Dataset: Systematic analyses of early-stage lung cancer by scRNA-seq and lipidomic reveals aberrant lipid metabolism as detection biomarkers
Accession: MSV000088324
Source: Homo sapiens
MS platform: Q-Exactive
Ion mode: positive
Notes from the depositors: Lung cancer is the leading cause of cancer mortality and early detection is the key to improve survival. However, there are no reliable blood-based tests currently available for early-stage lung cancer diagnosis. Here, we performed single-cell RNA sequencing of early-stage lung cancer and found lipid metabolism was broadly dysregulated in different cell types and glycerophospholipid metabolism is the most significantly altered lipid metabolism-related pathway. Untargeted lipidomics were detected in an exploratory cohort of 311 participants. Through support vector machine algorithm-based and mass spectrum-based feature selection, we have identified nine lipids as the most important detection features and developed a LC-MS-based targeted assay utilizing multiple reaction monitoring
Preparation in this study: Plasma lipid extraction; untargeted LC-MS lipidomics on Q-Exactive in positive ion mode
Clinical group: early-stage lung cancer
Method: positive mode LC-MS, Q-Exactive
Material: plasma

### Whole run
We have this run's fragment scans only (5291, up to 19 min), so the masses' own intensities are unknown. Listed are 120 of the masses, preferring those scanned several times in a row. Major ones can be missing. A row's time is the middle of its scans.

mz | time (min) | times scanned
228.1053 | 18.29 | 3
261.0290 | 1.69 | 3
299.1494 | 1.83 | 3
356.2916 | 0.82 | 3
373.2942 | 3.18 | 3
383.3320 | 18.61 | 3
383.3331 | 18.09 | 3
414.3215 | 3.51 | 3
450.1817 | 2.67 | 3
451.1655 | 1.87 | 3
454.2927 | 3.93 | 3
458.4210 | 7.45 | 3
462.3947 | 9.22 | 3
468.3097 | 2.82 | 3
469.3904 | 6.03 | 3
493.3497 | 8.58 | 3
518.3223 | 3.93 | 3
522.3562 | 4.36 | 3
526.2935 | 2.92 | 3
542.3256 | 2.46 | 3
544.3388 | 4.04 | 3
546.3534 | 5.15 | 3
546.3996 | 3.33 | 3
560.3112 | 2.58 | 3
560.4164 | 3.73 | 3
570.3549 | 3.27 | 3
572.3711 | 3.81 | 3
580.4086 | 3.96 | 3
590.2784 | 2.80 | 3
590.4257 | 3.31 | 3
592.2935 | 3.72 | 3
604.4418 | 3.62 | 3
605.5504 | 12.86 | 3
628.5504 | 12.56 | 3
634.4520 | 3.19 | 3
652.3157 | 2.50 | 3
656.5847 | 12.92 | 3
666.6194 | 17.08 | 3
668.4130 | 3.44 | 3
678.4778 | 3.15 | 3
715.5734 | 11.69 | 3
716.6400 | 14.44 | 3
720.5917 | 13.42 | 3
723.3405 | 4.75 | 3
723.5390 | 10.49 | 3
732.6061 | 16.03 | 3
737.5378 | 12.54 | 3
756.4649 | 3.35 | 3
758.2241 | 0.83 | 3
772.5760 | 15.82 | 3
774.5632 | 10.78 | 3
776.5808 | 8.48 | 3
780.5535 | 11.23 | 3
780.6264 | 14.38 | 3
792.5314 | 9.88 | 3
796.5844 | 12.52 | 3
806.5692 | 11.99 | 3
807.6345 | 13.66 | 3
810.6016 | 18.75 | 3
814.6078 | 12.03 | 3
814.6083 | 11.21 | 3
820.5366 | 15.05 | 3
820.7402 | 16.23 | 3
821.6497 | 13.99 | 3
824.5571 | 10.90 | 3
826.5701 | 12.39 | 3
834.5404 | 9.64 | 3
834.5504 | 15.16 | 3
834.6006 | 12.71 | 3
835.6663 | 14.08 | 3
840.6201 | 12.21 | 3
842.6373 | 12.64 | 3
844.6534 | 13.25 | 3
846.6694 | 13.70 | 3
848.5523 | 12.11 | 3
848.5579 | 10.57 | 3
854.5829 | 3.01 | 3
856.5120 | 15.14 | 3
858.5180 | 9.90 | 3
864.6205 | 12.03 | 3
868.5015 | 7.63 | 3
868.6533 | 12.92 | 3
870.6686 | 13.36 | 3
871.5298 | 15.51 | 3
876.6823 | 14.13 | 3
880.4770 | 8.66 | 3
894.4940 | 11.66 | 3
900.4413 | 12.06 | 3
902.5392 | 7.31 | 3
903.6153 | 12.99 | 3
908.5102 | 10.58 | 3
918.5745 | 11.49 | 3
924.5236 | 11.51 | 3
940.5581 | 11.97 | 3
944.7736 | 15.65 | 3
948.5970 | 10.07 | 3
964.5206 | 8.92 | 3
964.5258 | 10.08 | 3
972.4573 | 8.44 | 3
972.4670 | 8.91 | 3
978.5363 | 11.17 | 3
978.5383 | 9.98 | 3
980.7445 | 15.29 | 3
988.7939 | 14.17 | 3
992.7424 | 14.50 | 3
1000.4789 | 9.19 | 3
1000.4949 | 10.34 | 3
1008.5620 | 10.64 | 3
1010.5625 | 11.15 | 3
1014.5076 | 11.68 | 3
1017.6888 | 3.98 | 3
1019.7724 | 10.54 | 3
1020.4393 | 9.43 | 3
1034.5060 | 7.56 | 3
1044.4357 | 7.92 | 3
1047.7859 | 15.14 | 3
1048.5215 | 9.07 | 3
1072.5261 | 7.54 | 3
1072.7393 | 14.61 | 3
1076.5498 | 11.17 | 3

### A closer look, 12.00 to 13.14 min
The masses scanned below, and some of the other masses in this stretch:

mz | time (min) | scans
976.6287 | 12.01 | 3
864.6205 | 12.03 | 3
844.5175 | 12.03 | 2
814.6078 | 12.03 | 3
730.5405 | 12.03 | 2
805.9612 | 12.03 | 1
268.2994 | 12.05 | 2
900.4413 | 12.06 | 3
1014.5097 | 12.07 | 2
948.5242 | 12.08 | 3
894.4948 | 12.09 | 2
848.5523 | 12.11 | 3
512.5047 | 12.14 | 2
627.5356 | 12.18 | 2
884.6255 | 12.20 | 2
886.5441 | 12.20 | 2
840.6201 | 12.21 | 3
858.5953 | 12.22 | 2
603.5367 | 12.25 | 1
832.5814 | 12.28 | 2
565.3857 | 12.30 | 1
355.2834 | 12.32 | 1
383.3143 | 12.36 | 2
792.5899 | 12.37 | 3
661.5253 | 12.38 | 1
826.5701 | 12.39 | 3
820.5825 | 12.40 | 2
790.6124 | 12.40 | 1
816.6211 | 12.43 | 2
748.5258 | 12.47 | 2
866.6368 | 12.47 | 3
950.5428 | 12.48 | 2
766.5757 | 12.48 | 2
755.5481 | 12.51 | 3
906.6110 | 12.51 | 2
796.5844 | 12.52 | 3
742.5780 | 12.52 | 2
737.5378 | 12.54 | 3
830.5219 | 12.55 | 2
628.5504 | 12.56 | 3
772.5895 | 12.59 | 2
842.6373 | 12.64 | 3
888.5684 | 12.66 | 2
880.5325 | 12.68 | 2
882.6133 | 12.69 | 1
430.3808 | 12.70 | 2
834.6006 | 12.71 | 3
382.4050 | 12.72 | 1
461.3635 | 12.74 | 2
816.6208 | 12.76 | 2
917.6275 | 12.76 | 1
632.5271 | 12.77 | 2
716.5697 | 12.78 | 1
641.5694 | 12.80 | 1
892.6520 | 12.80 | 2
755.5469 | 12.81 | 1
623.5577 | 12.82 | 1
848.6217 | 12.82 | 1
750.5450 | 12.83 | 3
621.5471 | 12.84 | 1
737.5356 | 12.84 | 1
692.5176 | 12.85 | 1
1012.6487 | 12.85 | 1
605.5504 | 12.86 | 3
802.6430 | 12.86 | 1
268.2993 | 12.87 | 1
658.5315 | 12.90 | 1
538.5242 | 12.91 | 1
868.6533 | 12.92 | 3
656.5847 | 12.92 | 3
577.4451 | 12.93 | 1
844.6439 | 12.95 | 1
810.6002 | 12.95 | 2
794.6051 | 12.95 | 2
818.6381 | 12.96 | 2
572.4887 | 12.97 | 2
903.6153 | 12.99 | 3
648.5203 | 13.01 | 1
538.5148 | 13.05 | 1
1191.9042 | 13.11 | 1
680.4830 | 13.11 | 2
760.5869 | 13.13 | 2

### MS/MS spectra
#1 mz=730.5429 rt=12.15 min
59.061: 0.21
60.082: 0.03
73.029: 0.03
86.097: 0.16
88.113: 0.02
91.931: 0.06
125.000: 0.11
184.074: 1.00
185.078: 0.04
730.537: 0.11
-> Composition C40H77NO8P+; not identified further. Class: Glycerophospholipids.
Assigned peaks:
86.097 = C5H12N+
125.000 = C2H6O4P+
730.537 = precursor

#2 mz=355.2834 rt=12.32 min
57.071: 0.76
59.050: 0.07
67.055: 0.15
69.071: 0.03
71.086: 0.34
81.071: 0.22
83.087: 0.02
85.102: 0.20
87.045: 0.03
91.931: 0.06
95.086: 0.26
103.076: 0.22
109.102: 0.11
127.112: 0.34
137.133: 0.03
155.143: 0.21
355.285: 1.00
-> Composition C21H39O4+; not identified further. May be an in-source fragment.
Assigned peaks:
57.071 = C4H9+
59.050 = C3H7O+
67.055 = C5H7+
71.086 = C5H11+
81.071 = C6H9+
85.102 = C6H13+
95.086 = C7H11+
103.076 = C5H11O2+
109.102 = C8H13+
127.112 = C8H15O+
137.133 = C10H17+
155.143 = C10H19O+
355.285 = precursor

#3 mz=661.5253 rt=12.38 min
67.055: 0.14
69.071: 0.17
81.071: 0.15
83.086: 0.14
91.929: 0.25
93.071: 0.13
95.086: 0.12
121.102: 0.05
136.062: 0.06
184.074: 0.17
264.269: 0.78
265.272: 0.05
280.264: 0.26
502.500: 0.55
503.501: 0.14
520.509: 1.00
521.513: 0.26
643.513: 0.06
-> Composition C36H74N2O6P+; not identified further. Class: Organic phosphoric acids and derivatives.
Assigned peaks:
67.055 = C5H7+
69.071 = C5H9+
81.071 = C6H9+
83.086 = C6H11+
93.071 = C7H9+
95.086 = C7H11+
121.102 = C9H13+
264.269 = C18H34N+
280.264 = C18H34NO+
502.500 = C34H64NO+
520.509 = C34H66NO2+ (loss of C2H8NO4P)

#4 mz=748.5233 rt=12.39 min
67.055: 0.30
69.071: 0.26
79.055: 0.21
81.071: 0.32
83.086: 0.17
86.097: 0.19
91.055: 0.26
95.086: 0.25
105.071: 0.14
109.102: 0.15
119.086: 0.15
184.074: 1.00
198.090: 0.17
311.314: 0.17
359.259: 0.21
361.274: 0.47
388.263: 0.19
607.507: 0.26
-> Composition C43H75NO7P+; not identified further. Class: Glycerophospholipids.
Assigned peaks:
67.055 = C5H7+
69.071 = C5H9+
79.055 = C6H7+
81.071 = C6H9+
83.086 = C6H11+
86.097 = C5H12N+
91.055 = C7H7+
95.086 = C7H11+
105.071 = C8H9+
109.102 = C8H13+
119.086 = C9H11+
198.090 = C6H17NO4P+
359.259 = C23H35O3+
361.274 = C23H37O3+
388.263 = C20H39NO4P+

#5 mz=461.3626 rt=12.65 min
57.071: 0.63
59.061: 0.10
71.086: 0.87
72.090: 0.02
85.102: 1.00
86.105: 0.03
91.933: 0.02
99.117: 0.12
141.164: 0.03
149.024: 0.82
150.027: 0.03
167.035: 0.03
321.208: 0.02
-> [M+H]+ of C29H48O4; a weak lead is CC(C)CCCCCCCCOC(=O)c1ccccc1C(=O)OCCCCCCCC(C)C or something close to it. Class: Benzene and substituted derivatives.
Assigned peaks:
57.071 = C4H9+
71.086 = C5H11+
85.102 = C6H13+
99.117 = C7H15+
149.024 = C8H5O3+
Candidates for C29H48O4 [M+H]+, with the chance of each:
CC(C)CCCCCCCCOC(=O)c1ccccc1C(=O)OCCCCCCCC(C)C 0.11
1-O-decyl 2-O-undecyl benzene-1,2-dicarboxylate, CCCCCCCCCCCOC(=O)c1ccccc1C(=O)OCCCCCCCCCC 0.08
CC(C)CCCCCCCCCCOC(=O)c1ccccc1C(=O)OCCCCCC(C)C 0.05
1-O-decyl 2-O-(9-methyldecyl) benzene-1,2-dicarboxylate, CCCCCCCCCCOC(=O)c1ccccc1C(=O)OCCCCCCCCC(C)C 0.04
2-O-(8-methylnonyl) 1-O-undecyl benzene-1,2-dicarboxylate, CCCCCCCCCCCOC(=O)c1ccccc1C(=O)OCCCCCCCC(C)C 0.03
none of these 0.69

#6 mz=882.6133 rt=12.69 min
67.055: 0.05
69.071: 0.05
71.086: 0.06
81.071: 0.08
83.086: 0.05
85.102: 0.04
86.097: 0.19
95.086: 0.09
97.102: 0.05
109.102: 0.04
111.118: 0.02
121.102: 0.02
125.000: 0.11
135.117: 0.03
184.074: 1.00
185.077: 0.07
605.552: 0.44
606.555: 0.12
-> Tentative composition C45H89NO13P+. A better scan would help confirm this.
Assigned peaks:
67.055 = C5H7+
69.071 = C5H9+
71.086 = C5H11+
81.071 = C6H9+
83.086 = C6H11+
95.086 = C7H11+
97.102 = C7H13+
109.102 = C8H13+
125.000 = C2H6O4P+
605.552 = C39H73O4+

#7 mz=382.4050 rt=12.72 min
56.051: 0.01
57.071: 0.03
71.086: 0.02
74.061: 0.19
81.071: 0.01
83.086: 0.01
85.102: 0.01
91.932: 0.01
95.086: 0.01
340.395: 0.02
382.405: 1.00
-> [M+H]+ of C25H51NO; a weak lead is N-docosyl-N-methylacetamide, CCCCCCCCCCCCCCCCCCCCCCN(C)C(C)=O or something close to it. Class: Carboxylic acids and derivatives.
Assigned peaks:
56.051 = C3H6N+
57.071 = C4H9+
71.086 = C5H11+
74.061 = C3H8NO+
81.071 = C6H9+
85.102 = C6H13+
95.086 = C7H11+
340.395 = C23H50N+ (loss of C2H2O)
382.405 = precursor

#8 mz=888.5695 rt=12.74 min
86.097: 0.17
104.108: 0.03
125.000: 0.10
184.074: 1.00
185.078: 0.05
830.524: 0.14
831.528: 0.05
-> Tentatively the lipid PC 42:9;O2 (C50H82NO10P, [M+H]+). A better scan would help confirm this.
Assigned peaks:
86.097 = C5H12N+
125.000 = C2H6O4P+

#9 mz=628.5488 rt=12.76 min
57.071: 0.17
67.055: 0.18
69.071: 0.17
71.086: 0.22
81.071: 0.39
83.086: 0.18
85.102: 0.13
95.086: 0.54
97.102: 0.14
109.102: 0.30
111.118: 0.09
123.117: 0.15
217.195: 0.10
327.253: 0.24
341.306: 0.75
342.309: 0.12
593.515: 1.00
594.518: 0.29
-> Tentative composition C37H74NO6+.
Assigned peaks:
57.071 = C4H9+
67.055 = C5H7+
69.071 = C5H9+
71.086 = C5H11+
81.071 = C6H9+
83.086 = C6H11+
85.102 = C6H13+
95.086 = C7H11+
97.102 = C7H13+
109.102 = C8H13+
111.118 = C8H15+
123.117 = C9H15+
217.195 = C16H25+
327.253 = C19H35O4+
341.306 = C21H41O3+
593.515 = C37H69O5+ (loss of H2O + NH3)

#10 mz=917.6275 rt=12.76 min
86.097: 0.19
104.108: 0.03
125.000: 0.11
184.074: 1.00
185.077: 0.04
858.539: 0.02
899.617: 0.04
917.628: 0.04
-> Tentative composition C48H90N2O12P+. A better scan would help confirm this.
Assigned peaks:
86.097 = C5H12N+
125.000 = C2H6O4P+
917.628 = precursor

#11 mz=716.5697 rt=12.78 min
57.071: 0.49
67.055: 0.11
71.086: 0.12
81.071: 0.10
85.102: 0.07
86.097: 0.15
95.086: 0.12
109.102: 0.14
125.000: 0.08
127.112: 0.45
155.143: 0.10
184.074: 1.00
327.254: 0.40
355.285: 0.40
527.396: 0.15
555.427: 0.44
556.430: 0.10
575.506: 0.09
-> Low-mass fragments fit 109.102 C8H13+, 95.086 C7H11+, 86.097 C5H12N+, 85.102 C6H13+, 81.071 C6H9+, 71.086 C5H11+, 67.055 C5H7+, 57.071 C4H9+.

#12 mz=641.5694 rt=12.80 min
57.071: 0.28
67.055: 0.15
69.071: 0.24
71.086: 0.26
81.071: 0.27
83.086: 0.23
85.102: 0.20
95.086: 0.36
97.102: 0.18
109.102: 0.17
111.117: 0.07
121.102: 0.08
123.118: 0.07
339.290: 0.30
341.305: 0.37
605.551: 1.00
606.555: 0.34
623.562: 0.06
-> Tentative composition C39H77O6+.
Assigned peaks:
57.071 = C4H9+
67.055 = C5H7+
69.071 = C5H9+
71.086 = C5H11+
81.071 = C6H9+
83.086 = C6H11+
85.102 = C6H13+
95.086 = C7H11+
97.102 = C7H13+
109.102 = C8H13+
111.117 = C8H15+
121.102 = C9H13+
123.118 = C9H15+
339.290 = C21H39O3+
341.305 = C21H41O3+
605.551 = C39H73O4+ (loss of 2 H2O)
623.562 = C39H75O5+ (loss of H2O)

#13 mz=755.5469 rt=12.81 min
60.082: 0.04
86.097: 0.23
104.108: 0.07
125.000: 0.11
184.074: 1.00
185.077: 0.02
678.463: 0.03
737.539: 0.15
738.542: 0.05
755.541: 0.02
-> Precursor loses H2O to 737.539. Low-mass fragments fit 104.108 C5H14NO+, 86.097 C5H12N+.

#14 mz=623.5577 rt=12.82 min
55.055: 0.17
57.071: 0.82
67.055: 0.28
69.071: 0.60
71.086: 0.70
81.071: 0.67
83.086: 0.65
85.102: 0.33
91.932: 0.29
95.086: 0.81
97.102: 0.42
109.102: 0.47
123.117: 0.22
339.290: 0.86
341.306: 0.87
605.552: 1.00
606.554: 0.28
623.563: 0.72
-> C39H75O5+; most likely C39H74O5 as [M+H]+. No structure assigned. Class: Glycerolipids.
Assigned peaks:
55.055 = C4H7+
57.071 = C4H9+
67.055 = C5H7+
69.071 = C5H9+
71.086 = C5H11+
81.071 = C6H9+
83.086 = C6H11+
85.102 = C6H13+
95.086 = C7H11+
97.102 = C7H13+
109.102 = C8H13+
123.117 = C9H15+
339.290 = C21H39O3+
341.306 = C21H41O3+
605.552 = C39H73O4+ (loss of H2O)
623.563 = precursor

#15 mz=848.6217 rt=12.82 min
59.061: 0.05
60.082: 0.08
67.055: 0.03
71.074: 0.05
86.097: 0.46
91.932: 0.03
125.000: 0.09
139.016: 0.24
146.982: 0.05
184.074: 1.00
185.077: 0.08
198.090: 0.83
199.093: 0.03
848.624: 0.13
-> C49H87NO8P+; most likely C49H86NO8P as [M+H]+. No structure assigned. A better scan would help confirm this.
Assigned peaks:
60.082 = C3H10N+
86.097 = C5H12N+
125.000 = C2H6O4P+
139.016 = C3H8O4P+
198.090 = C6H17NO4P+
848.624 = precursor

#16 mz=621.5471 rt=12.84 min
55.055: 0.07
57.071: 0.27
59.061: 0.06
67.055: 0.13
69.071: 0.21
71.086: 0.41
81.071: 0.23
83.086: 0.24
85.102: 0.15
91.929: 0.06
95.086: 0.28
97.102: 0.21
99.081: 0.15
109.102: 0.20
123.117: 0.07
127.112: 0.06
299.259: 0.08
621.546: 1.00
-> Tentative composition C39H73O5+.
Assigned peaks:
55.055 = C4H7+
57.071 = C4H9+
67.055 = C5H7+
69.071 = C5H9+
71.086 = C5H11+
81.071 = C6H9+
83.086 = C6H11+
85.102 = C6H13+
95.086 = C7H11+
97.102 = C7H13+
99.081 = C6H11O+
109.102 = C8H13+
123.117 = C9H15+
127.112 = C8H15O+
299.259 = C18H35O3+
621.546 = precursor

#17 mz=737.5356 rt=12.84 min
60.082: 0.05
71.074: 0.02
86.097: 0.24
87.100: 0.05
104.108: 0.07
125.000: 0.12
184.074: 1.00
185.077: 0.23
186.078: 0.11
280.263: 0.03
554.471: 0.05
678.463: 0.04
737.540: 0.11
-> Low-mass fragments fit 104.108 C5H14NO+, 86.097 C5H12N+.

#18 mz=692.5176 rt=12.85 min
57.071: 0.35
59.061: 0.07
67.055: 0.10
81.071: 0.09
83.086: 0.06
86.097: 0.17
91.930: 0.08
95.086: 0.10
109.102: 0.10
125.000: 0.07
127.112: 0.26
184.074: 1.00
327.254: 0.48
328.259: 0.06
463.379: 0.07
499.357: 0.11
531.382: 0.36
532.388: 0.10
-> Tentative composition C37H75NO8P+. A better scan would help confirm this.
Assigned peaks:
57.071 = C4H9+
67.055 = C5H7+
81.071 = C6H9+
83.086 = C6H11+
86.097 = C5H12N+
95.086 = C7H11+
109.102 = C8H13+
125.000 = C2H6O4P+
127.112 = C8H15O+
327.254 = C19H35O4+
531.382 = C29H56O6P+ (loss of C8H19NO2)

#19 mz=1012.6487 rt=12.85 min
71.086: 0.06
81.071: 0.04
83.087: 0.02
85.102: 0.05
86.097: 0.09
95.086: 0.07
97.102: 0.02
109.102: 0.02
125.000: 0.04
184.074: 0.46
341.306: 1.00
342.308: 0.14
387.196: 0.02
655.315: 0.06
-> Low-mass fragments fit 95.086 C7H11+, 86.097 C5H12N+, 71.086 C5H11+.

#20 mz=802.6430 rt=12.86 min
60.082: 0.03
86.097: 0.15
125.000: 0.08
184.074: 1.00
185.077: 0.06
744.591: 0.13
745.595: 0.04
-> Tentatively the lipid SM 39:3;O3 (C44H85N2O7P, [M+NH4]+).
Assigned peaks:
86.097 = C5H12N+
125.000 = C2H6O4P+
744.591 = C42H83NO7P+ (loss of C2H6N2)

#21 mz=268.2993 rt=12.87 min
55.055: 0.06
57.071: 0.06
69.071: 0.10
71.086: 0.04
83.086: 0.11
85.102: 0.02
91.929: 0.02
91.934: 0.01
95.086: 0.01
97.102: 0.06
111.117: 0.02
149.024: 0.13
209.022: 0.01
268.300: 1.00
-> Composition C18H38N+; not identified further.
Assigned peaks:
55.055 = C4H7+
57.071 = C4H9+
69.071 = C5H9+ (loss of C13H29N)
71.086 = C5H11+ (loss of C13H27N)
83.086 = C6H11+ (loss of C12H27N)
85.102 = C6H13+ (loss of C12H25N)
95.086 = C7H11+
97.102 = C7H13+ (loss of C11H25N)
111.117 = C8H15+ (loss of C10H23N)
268.300 = precursor

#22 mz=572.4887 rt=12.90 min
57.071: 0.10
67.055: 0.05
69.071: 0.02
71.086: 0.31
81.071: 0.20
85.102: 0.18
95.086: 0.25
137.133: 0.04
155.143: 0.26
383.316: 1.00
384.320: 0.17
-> Lipid: TG 30:0 (C33H62O6, [M+NH4]+).
Assigned peaks:
57.071 = C4H9+
67.055 = C5H7+
71.086 = C5H11+
81.071 = C6H9+
85.102 = C6H13+
95.086 = C7H11+
137.133 = C10H17+
155.143 = C10H19O+
383.316 = C23H43O4+ (loss of C10H23NO2)

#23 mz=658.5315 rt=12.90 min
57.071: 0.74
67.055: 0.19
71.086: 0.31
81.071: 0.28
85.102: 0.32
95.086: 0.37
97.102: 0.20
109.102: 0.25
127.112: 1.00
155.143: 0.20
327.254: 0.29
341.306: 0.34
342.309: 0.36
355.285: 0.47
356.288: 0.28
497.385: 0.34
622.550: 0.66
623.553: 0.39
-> Tentative composition C41H70NO5+.

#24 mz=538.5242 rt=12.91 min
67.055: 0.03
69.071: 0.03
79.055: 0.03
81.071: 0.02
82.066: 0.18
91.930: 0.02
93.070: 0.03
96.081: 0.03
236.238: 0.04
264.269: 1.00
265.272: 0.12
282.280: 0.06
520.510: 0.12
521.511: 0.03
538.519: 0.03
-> Likely the lipid Cer 34:1;O2 (C34H67NO3, [M+H]+).
Assigned peaks:
82.066 = C5H8N+
264.269 = C18H34N+
282.280 = C18H36NO+
520.510 = C34H66NO2+ (loss of H2O)
538.519 = precursor

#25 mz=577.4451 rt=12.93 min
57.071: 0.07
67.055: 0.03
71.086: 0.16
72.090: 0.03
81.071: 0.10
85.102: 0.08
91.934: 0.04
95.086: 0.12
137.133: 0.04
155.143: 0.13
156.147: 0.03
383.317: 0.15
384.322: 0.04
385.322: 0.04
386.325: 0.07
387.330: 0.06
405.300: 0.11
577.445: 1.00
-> Appears at about the same time as scan 22, and the two masses fit one molecule, C33H62O6, as [M+NH4]+ there and [M+Na]+ here. So this ion is probably C33H62NaO6+.
Assigned peaks:
57.071 = C4H9+
67.055 = C5H7+
71.086 = C5H11+
81.071 = C6H9+
85.102 = C6H13+
95.086 = C7H11+
137.133 = C10H17+
155.143 = C10H19O+
405.300 = C23H42NaO4+ (loss of C10H20O2)
577.445 = precursor

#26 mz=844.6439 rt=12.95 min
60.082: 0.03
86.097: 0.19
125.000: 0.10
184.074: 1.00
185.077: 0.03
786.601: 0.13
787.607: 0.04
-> Tentative composition C47H91NO9P+. Class: Glycerophospholipids.
Assigned peaks:
86.097 = C5H12N+
125.000 = C2H6O4P+
786.601 = C44H85NO8P+ (loss of C3H6O)

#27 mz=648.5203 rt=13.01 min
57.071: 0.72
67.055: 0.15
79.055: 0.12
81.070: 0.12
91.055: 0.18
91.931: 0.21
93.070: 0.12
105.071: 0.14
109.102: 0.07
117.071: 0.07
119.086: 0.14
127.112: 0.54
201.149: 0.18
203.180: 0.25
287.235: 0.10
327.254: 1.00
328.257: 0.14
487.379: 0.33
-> Lipid: TG 36:4 (C39H66O6, [M+NH4]+). Sum composition; the individual chains are not resolved.
Assigned peaks:
57.071 = C4H9+
67.055 = C5H7+
79.055 = C6H7+
81.070 = C6H9+
91.055 = C7H7+
93.070 = C7H9+
105.071 = C8H9+
109.102 = C8H13+
117.071 = C9H9+
119.086 = C9H11+
127.112 = C8H15O+
201.149 = C11H21O3+
203.180 = C15H23+
327.254 = C19H35O4+
487.379 = C31H51O4+ (loss of C8H19NO2)

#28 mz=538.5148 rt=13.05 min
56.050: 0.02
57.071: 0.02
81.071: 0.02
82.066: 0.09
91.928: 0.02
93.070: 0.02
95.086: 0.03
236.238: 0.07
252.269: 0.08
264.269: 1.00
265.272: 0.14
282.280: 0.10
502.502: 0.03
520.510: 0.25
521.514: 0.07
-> Tentatively the lipid Cer 34:1;O2 (C34H67NO3, [M+H]+).
Assigned peaks:
82.066 = C5H8N+
236.238 = C16H30N+
252.269 = C17H34N+
264.269 = C18H34N+
282.280 = C18H36NO+
520.510 = C34H66NO2+ (loss of H2O)

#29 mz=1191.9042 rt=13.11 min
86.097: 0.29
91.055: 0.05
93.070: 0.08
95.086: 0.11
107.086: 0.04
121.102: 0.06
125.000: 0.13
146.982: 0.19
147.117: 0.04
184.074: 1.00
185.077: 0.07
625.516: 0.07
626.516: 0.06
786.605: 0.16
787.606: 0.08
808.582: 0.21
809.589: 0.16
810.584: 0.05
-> Low-mass fragments fit 121.102 C9H13+, 95.086 C7H11+, 93.070 C7H9+, 91.055 C7H7+, 86.097 C5H12N+.

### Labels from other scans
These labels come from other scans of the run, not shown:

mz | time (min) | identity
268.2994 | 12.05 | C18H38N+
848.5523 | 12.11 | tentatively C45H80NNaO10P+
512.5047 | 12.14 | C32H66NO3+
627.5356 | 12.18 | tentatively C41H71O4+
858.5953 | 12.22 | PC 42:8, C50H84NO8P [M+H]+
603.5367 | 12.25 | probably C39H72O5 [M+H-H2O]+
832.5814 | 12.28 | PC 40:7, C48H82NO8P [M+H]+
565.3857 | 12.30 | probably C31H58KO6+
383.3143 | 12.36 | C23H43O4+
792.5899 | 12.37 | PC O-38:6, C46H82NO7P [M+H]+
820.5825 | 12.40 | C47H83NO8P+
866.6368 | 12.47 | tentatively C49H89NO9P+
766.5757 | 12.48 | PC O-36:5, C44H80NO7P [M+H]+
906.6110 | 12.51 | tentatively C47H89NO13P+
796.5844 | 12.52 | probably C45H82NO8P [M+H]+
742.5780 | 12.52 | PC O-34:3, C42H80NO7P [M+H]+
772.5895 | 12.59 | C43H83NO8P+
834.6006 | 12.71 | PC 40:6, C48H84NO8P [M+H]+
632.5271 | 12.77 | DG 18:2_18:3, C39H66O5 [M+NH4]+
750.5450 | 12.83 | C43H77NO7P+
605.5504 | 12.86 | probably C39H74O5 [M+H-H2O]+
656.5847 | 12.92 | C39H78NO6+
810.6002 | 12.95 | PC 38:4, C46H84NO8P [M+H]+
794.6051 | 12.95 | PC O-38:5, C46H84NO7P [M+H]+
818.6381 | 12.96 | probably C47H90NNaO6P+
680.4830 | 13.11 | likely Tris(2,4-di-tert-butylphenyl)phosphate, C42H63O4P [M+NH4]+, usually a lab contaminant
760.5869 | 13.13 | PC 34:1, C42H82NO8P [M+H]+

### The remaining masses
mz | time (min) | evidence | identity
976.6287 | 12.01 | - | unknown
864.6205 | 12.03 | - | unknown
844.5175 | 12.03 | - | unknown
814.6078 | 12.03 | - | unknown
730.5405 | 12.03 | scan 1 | C40H77NO8P+
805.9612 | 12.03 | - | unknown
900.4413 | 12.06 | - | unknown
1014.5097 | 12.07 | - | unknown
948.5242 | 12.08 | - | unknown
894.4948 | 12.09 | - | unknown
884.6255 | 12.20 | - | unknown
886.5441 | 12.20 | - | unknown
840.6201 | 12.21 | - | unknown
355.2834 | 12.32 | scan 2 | C21H39O4+
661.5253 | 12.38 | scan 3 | C36H74N2O6P+
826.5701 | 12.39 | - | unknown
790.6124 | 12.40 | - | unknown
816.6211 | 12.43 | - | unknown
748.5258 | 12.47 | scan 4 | C43H75NO7P+
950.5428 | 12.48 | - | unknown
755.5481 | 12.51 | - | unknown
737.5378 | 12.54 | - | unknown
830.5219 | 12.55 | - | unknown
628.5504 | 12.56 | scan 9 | tentatively C37H74NO6+
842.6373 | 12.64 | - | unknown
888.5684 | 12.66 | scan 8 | tentatively PC 42:9;O2, C50H82NO10P [M+H]+
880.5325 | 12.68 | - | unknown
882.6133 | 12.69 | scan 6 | tentatively C45H89NO13P+
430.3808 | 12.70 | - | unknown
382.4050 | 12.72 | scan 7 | tentatively N-docosyl-N-methylacetamide or an isomer, C25H51NO [M+H]+
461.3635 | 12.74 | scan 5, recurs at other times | tentatively CC(C)CCCCCCCCOC(=O)c1ccccc1C(=O)OCCCCCCCC(C)C or an isomer, C29H48O4 [M+H]+, usually a lab contaminant (perhaps background, or a peak's tail)
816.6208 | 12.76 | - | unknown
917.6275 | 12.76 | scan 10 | tentatively C48H90N2O12P+
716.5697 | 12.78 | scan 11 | unknown
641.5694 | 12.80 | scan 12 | tentatively C39H77O6+
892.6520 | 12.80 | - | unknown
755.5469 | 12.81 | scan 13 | unknown
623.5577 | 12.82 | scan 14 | probably C39H74O5 [M+H]+
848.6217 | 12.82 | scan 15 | probably C49H86NO8P [M+H]+
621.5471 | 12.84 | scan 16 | tentatively C39H73O5+
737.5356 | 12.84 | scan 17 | unknown
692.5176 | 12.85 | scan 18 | tentatively C37H75NO8P+
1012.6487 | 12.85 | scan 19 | unknown
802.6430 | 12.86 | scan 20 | tentatively SM 39:3;O3, C44H85N2O7P [M+NH4]+
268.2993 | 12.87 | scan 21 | C18H38N+
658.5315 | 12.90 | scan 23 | perhaps an isotope peak of C41H70NO5+
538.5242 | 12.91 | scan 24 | likely Cer 34:1;O2, C34H67NO3 [M+H]+
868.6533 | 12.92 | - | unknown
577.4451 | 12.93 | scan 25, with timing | probably [M+Na]+ of the molecule that gives 572.4887 (TG 30:0)
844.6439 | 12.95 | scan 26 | tentatively C47H91NO9P+
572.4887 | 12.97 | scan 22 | TG 30:0, C33H62O6 [M+NH4]+
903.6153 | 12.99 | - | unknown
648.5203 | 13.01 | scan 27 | TG 36:4, C39H66O6 [M+NH4]+
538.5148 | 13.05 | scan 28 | tentatively Cer 34:1;O2, C34H67NO3 [M+H]+
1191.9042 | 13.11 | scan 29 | unknown

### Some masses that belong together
- At 12.97 min, 2 masses probably come from one molecule, TG 30:0 (C33H62O6): 572.4887 [M+NH4]+ and 577.4451 [M+Na]+.